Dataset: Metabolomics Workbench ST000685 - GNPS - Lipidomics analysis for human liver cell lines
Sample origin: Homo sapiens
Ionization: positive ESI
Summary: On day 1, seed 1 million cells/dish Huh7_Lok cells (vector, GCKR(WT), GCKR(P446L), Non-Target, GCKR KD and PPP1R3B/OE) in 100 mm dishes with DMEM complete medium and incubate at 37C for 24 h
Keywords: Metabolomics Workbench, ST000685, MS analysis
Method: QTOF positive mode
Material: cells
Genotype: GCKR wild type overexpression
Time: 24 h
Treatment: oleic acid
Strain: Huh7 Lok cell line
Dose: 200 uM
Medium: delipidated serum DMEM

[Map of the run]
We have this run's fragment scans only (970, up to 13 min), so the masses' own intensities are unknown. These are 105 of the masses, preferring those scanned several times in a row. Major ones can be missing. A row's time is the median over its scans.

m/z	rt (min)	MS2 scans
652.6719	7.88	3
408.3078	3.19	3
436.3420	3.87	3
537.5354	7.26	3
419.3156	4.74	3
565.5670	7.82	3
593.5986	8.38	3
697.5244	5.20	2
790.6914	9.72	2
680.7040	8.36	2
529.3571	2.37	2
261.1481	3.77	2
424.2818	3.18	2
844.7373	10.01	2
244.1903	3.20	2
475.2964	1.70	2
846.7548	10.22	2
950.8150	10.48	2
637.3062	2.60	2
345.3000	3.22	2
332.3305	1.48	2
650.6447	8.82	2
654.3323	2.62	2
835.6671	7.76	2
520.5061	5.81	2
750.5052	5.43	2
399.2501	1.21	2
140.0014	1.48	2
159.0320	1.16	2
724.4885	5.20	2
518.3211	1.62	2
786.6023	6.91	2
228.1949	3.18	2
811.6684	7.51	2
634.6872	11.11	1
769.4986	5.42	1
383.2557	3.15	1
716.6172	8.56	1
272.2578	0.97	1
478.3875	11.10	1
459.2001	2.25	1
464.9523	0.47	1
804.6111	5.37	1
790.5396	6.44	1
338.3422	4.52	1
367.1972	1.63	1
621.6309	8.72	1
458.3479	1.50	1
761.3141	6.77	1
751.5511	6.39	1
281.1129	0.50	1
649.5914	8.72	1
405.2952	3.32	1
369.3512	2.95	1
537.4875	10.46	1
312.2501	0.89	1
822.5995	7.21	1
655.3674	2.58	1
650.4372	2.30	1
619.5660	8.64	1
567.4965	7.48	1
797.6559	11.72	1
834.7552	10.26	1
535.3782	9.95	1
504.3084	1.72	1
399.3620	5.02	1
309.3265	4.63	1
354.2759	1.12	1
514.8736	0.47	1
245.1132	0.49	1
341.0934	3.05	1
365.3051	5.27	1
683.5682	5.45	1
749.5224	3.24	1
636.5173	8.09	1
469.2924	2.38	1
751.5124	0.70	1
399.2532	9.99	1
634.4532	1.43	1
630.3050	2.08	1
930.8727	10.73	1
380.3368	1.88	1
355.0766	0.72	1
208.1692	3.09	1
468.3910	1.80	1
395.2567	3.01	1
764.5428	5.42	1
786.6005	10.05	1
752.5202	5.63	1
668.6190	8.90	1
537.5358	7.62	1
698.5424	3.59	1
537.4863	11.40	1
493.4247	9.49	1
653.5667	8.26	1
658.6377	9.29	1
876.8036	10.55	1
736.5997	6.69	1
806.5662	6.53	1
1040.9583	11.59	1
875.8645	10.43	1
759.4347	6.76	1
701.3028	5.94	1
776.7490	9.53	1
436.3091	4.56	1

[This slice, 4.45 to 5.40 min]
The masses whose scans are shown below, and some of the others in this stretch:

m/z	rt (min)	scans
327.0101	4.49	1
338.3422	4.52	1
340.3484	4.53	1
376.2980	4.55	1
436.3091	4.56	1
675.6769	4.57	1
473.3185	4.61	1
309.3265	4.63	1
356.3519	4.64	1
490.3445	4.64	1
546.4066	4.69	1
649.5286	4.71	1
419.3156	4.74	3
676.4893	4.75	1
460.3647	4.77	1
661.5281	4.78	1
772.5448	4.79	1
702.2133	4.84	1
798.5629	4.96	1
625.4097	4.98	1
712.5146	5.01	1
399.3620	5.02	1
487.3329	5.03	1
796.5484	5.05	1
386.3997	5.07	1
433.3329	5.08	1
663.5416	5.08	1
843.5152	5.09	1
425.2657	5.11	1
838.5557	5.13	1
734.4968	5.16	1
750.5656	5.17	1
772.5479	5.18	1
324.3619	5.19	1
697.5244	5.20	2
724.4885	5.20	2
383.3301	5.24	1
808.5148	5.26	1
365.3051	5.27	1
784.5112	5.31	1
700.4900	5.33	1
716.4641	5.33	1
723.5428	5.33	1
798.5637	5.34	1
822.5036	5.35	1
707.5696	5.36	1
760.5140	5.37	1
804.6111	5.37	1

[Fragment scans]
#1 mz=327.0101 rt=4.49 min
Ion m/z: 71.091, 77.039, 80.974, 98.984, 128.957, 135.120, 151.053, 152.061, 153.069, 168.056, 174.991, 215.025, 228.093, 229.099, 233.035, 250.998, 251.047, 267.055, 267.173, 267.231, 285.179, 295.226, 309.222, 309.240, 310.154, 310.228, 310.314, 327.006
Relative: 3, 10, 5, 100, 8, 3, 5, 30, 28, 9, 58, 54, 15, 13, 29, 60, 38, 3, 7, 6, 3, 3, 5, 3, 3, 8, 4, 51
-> Likely formula C9H18Cl3O4P ([M+H]+, ion C9H19Cl3O4P+). (p = 0.74). Class: Organic phosphoric acids and derivatives. A better scan would help confirm this.
Candidates for C9H18Cl3O4P [M+H]+, with the chance of each: 0.24 Tris(1-chloro-2-propyl)phosphate, CC(CCl)OP(=O)(OC(C)CCl)OC(C)CCl; 0.03 Tris(3-chloropropyl) phosphate, O=P(OCCCCl)(OCCCCl)OCCCCl; 0.73 not listed
Peak formulas, by exact mass: 77.039 C6H5+; 327.006 precursor

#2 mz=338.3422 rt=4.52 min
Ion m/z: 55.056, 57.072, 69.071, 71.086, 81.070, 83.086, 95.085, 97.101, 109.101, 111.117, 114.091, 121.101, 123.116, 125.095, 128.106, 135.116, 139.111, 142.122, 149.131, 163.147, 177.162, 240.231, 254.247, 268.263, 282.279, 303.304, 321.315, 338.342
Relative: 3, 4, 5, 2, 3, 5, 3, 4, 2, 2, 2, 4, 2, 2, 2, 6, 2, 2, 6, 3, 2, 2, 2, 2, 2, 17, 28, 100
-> [M+H]+ of FA 22:1 amide, C22H43NO; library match, given at the level the spectrum supports.
Peak formulas, by exact mass: 71.086 C5H11+; 81.070 C6H9+; 83.086 C6H11+; 95.085 C7H11+; 97.101 C7H13+; 109.101 C8H13+; 111.117 C8H15+; 114.091 C6H12NO+; 121.101 C9H13+; 123.116 C9H15+; 125.095 C8H13O+; 128.106 C7H14NO+; 135.116 C10H15+; 139.111 C9H15O+; 142.122 C8H16NO+; 149.131 C11H17+; 163.147 C12H19+; 240.231 C15H30NO+ (loss of C7H14); 254.247 C16H32NO+ (loss of C6H12); 303.304 C22H39+ (loss of H2O + NH3); 321.315 C22H41O+ (loss of NH3); 338.342 precursor

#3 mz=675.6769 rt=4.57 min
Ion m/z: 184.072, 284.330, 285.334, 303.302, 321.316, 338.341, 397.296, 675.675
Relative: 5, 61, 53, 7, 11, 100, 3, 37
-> Elutes with scan 2, and the two masses fit one molecule, C22H43NO, as [M+H]+ there and [2M+H]+ here. The ion is then C44H87N2O2+.
Peak formulas, by exact mass: 284.330 C19H42N+; 303.302 C17H39N2O2+; 321.316 C22H41O+; 338.341 C22H44NO+; 675.675 precursor

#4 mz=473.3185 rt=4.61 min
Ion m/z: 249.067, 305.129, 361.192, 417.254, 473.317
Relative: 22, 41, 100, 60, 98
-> Likely formula C29H45O3P ([M+H]+, ion C29H46O3P+). (p = 0.92). Class: Benzene and substituted derivatives.
Candidates for C29H45O3P [M+H]+, with the chance of each: 0.25 CC(C)(C)c1ccc(OP(C)(=O)Oc2ccc(C(C)(C)C)cc2C(C)(C)C)c(C(C)(C)C)c1; 0.14 bis(2,4-ditert-butylphenyl) methyl phosphite, COP(Oc1ccc(C(C)(C)C)cc1C(C)(C)C)Oc1ccc(C(C)(C)C)cc1C(C)(C)C; 0.11 Cc1cc(C(C)(C)C)c(OP(O)Oc2ccc(C(C)(C)C)cc2C(C)(C)C)c(C(C)(C)C)c1; 0.50 not listed
Peak formulas, by exact mass: 249.067 C13H14O3P+; 305.129 C17H22O3P+; 361.192 C21H30O3P+; 417.254 C25H38O3P+ (loss of C4H8); 473.317 precursor

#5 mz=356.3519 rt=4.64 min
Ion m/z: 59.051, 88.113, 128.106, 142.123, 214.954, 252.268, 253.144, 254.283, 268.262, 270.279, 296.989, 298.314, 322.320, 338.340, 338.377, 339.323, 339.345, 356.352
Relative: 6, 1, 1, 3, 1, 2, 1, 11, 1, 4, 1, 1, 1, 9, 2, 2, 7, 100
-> Likely formula C22H45NO2 ([M+H]+, ion C22H46NO2+). (p = 0.93).
Peak formulas, by exact mass: 88.113 C5H14N+; 128.106 C7H14NO+; 142.123 C8H16NO+; 252.268 C17H34N+; 254.283 C17H36N+; 268.262 C17H34NO+ (loss of C5H12O); 270.279 C17H36NO+ (loss of C5H10O); 338.340 C22H44NO+ (loss of H2O); 356.352 precursor

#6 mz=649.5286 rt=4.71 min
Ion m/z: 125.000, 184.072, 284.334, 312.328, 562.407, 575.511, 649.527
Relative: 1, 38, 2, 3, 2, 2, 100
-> [M+H]+ of SM 30:0;O2, C35H73N2O6P (rule-based lipid annotation).
Peak formulas, by exact mass: 184.072 C5H15NO4P+; 649.527 precursor

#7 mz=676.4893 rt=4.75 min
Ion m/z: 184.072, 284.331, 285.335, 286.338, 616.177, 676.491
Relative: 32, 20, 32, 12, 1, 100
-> phosphatidylcholine; PC 28:1; C36H70NO8P; [M+H]+. Only the total of carbons and double bonds is known.
Peak formulas, by exact mass: 184.072 C5H15NO4P+; 284.331 C19H42N+; 676.491 precursor

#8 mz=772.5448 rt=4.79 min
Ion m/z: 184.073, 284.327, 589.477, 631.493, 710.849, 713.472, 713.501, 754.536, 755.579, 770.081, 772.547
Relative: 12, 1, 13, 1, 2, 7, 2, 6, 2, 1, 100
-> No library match. No confident formula. Neutral losses: H2O to 754.536, C3H9N to 713.472.

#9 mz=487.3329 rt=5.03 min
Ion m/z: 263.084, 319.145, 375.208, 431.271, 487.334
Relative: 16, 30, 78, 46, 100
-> Likely formula C30H47O3P ([M+H]+, ion C30H48O3P+). (p = 0.98). Class: Benzene and substituted derivatives.
Candidates for C30H47O3P [M+H]+, with the chance of each: 0.08 CCP(=O)(Oc1ccc(C(C)(C)C)cc1C(C)(C)C)Oc1ccc(C(C)(C)C)cc1C(C)(C)C (in silico); 0.06 bis(2,4-ditert-butyl-6-methylphenyl) hydrogen phosphite, Cc1cc(C(C)(C)C)cc(C(C)(C)C)c1OP(O)Oc1c(C)cc(C(C)(C)C)cc1C(C)(C)C; 0.04 bis(2,4-ditert-butylphenyl) ethyl phosphite, CCOP(Oc1ccc(C(C)(C)C)cc1C(C)(C)C)Oc1ccc(C(C)(C)C)cc1C(C)(C)C; 0.04 bis(2,6-ditert-butyl-4-methylphenyl) hydrogen phosphite, Cc1cc(C(C)(C)C)c(OP(O)Oc2c(C(C)(C)C)cc(C)cc2C(C)(C)C)c(C(C)(C)C)c1; 0.78 not listed
Peak formulas, by exact mass: 319.145 C18H24O3P+; 375.208 C22H32O3P+; 431.271 C26H40O3P+ (loss of C4H8); 487.334 precursor

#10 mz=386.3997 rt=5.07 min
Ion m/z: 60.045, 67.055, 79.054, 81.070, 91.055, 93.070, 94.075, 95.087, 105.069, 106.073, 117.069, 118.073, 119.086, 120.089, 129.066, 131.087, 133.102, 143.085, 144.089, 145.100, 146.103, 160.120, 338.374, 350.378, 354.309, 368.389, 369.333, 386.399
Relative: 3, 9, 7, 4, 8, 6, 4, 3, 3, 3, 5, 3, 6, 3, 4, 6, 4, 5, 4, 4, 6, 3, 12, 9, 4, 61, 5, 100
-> Likely formula C24H51NO2 ([M+H]+, ion C24H52NO2+). (p = 0.93).
Peak formulas, by exact mass: 79.054 C6H7+; 81.070 C6H9+; 93.070 C7H9+; 350.378 C24H48N+ (loss of 2 H2O); 368.389 C24H50NO+ (loss of H2O); 386.399 precursor

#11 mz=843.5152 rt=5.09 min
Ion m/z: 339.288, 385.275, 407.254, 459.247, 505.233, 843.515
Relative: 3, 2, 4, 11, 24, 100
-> Likely formula C46H77O10P ([M+Na]+, ion C46H77NaO10P+). (p = 0.98). Class: Glycerophospholipids.
Peak formulas, by exact mass: 385.275 C25H37O3+; 843.515 precursor

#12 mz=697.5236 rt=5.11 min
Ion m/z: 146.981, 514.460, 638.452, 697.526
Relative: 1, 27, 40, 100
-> Lipid SM 32:1;O2 (C37H75N2O6P, [M+Na]+); chains and positions are not fixed. (p = 0.97).
Peak formulas, by exact mass: 638.452 C34H66NNaO6P+ (loss of C3H9N); 697.526 precursor

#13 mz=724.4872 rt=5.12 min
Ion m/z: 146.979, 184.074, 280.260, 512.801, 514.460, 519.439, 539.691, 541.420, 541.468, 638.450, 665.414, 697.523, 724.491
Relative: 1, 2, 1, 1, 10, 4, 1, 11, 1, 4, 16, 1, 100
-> Likely formula C38H72NO8P ([M+Na]+, ion C38H72NNaO8P+). (p = 0.95). Class: Glycerophospholipids.
Peak formulas, by exact mass: 665.414 C35H63NaO8P+ (loss of C3H9N); 724.491 precursor

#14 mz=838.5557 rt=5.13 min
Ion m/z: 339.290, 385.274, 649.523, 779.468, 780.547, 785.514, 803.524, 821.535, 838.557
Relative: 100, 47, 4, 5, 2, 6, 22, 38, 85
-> Appears at about the same time as scan 11, and the two masses fit one molecule, C46H77O10P, as [M+Na]+ there and [M+NH4]+ here. The ion is then C46H81NO10P+.
Peak formulas, by exact mass: 339.290 C21H39O3+; 385.274 C25H37O3+; 785.514 C46H74O8P+ (loss of 2 H2O + NH3); 803.524 C46H76O9P+ (loss of H2O + NH3); 821.535 C46H78O10P+ (loss of NH3); 838.557 precursor

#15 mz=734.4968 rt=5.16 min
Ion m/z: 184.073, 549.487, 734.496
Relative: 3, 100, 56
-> phosphatidylserine; PS 32:1; C38H72NO10P; [M+H]+. Only the total of carbons and double bonds is known.
Peak formulas, by exact mass: 549.487 C35H65O4+; 734.496 precursor

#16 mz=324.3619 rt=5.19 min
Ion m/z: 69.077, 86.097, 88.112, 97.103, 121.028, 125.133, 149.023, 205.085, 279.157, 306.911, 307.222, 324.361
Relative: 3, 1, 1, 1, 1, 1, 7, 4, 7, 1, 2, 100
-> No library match. No confident formula. By mass alone: 125.133 C9H17+, 88.112 C5H14N+.

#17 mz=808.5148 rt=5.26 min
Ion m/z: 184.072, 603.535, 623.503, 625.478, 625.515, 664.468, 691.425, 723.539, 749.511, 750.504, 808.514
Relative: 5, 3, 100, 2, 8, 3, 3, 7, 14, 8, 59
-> Fragments are those of a phosphatidylserine. Mass fits PS 38:6, C44H74NO10P, as [M+H]+. Sum composition; the individual chains are not resolved.
Peak formulas, by exact mass: 625.515 C41H69O4+; 749.511 C43H74O8P+ (loss of CHNO2); 750.504 C42H73NO8P+ (loss of C2H2O2); 808.514 precursor

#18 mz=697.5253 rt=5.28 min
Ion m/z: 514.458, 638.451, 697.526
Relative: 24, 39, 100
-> Lipid SM 32:1;O2 (C37H75N2O6P, [M+Na]+); chains and positions are not fixed. (p = 0.97).
Peak formulas, by exact mass: 638.451 C34H66NNaO6P+ (loss of C3H9N); 697.526 precursor

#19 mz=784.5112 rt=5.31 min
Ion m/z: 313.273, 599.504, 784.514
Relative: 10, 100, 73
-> Ion formula C42H75NO10P+; adduct and structure open. (p = 1.00). Class: Glycerophospholipids.
Peak formulas, by exact mass: 313.273 C19H37O3+; 599.504 C39H67O4+; 784.514 precursor

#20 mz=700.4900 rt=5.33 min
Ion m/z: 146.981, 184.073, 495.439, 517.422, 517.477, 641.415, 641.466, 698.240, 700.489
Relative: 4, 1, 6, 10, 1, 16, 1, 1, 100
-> Lipid PC 28:0 (C36H72NO8P, [M+Na]+), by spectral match. Only the total of carbons and double bonds is known.
Peak formulas, by exact mass: 146.981 C2H5NaO4P+; 641.415 C33H63NaO8P+ (loss of C3H9N); 700.489 precursor

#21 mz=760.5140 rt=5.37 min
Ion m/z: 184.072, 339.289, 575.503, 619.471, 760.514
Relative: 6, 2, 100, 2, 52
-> Level 3: PS 34:2 | C40H74NO10P | [M+H]+.
Peak formulas, by exact mass: 575.503 C37H67O4+; 760.514 precursor

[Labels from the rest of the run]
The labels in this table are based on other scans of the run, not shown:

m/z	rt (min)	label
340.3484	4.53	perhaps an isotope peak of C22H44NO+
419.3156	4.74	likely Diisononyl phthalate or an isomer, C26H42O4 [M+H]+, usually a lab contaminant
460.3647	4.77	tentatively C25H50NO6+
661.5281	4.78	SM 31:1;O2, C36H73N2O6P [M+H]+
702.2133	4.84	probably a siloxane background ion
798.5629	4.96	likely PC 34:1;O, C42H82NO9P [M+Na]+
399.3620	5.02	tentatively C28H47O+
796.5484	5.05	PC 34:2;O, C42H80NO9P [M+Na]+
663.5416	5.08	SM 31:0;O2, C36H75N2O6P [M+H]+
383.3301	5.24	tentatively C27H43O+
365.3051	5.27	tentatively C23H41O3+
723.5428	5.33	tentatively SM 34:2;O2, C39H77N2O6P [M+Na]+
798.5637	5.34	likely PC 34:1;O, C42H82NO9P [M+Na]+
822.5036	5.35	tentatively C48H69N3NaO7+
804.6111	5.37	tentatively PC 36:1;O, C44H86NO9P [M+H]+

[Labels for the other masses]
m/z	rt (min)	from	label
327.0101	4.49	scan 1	probably C9H18Cl3O4P [M+H]+
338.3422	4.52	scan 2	putatively FA 22:1 amide, C22H43NO [M+H]+, usually a lab contaminant
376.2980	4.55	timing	probably [M+K]+ of the molecule that gives 338.3422 (putatively FA 22:1 amide), usually a lab contaminant
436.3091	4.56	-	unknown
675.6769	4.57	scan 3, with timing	probably [2M+H]+ of the molecule that gives 338.3422 (putatively FA 22:1 amide), usually a lab contaminant
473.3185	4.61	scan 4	probably C29H45O3P [M+H]+
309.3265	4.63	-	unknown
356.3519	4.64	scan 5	probably C22H45NO2 [M+H]+
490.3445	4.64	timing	probably [M+NH4]+ of the molecule that gives 473.3185 (C29H45O3P)
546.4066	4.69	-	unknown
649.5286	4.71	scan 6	SM 30:0;O2, C35H73N2O6P [M+H]+
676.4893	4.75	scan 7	PC 28:1, C36H70NO8P [M+H]+
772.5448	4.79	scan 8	unknown
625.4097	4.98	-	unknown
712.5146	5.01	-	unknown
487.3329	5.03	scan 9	probably C30H47O3P [M+H]+
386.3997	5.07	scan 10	probably C24H51NO2 [M+H]+
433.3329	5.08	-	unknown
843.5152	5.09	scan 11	probably C46H77O10P [M+Na]+
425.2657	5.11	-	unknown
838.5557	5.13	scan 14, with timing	probably [M+NH4]+ of the molecule that gives 843.5152 (C46H77O10P)
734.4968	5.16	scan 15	PS 32:1, C38H72NO10P [M+H]+
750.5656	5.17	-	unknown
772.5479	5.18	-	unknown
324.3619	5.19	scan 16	unknown
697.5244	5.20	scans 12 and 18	SM 32:1;O2, C37H75N2O6P [M+Na]+
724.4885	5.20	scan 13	probably C38H72NO8P [M+Na]+
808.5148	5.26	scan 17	PS 38:6, C44H74NO10P [M+H]+
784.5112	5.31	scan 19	C42H75NO10P+
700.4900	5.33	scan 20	putatively PC 28:0, C36H72NO8P [M+Na]+
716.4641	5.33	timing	probably [M+K]+ of the molecule that gives 700.4900 (putatively PC 28:0)
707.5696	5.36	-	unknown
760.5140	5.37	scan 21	PS 34:2, C40H74NO10P [M+H]+

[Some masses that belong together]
- At 4.52 min, 3 masses probably come from one molecule, putatively FA 22:1 amide (C22H43NO), usually a lab contaminant: 338.3422 [M+H]+, 376.2980 [M+K]+ and 675.6769 [2M+H]+.
- At 4.61 min, 2 masses probably come from one molecule, C29H45O3P: 473.3185 [M+H]+ and 490.3445 [M+NH4]+.
- At 5.09 min, 2 masses probably come from one molecule, C46H77O10P: 843.5152 [M+Na]+ and 838.5557 [M+NH4]+.
- At 5.33 min, 2 masses probably come from one molecule, putatively PC 28:0 (C36H72NO8P): 700.4900 [M+Na]+ and 716.4641 [M+K]+.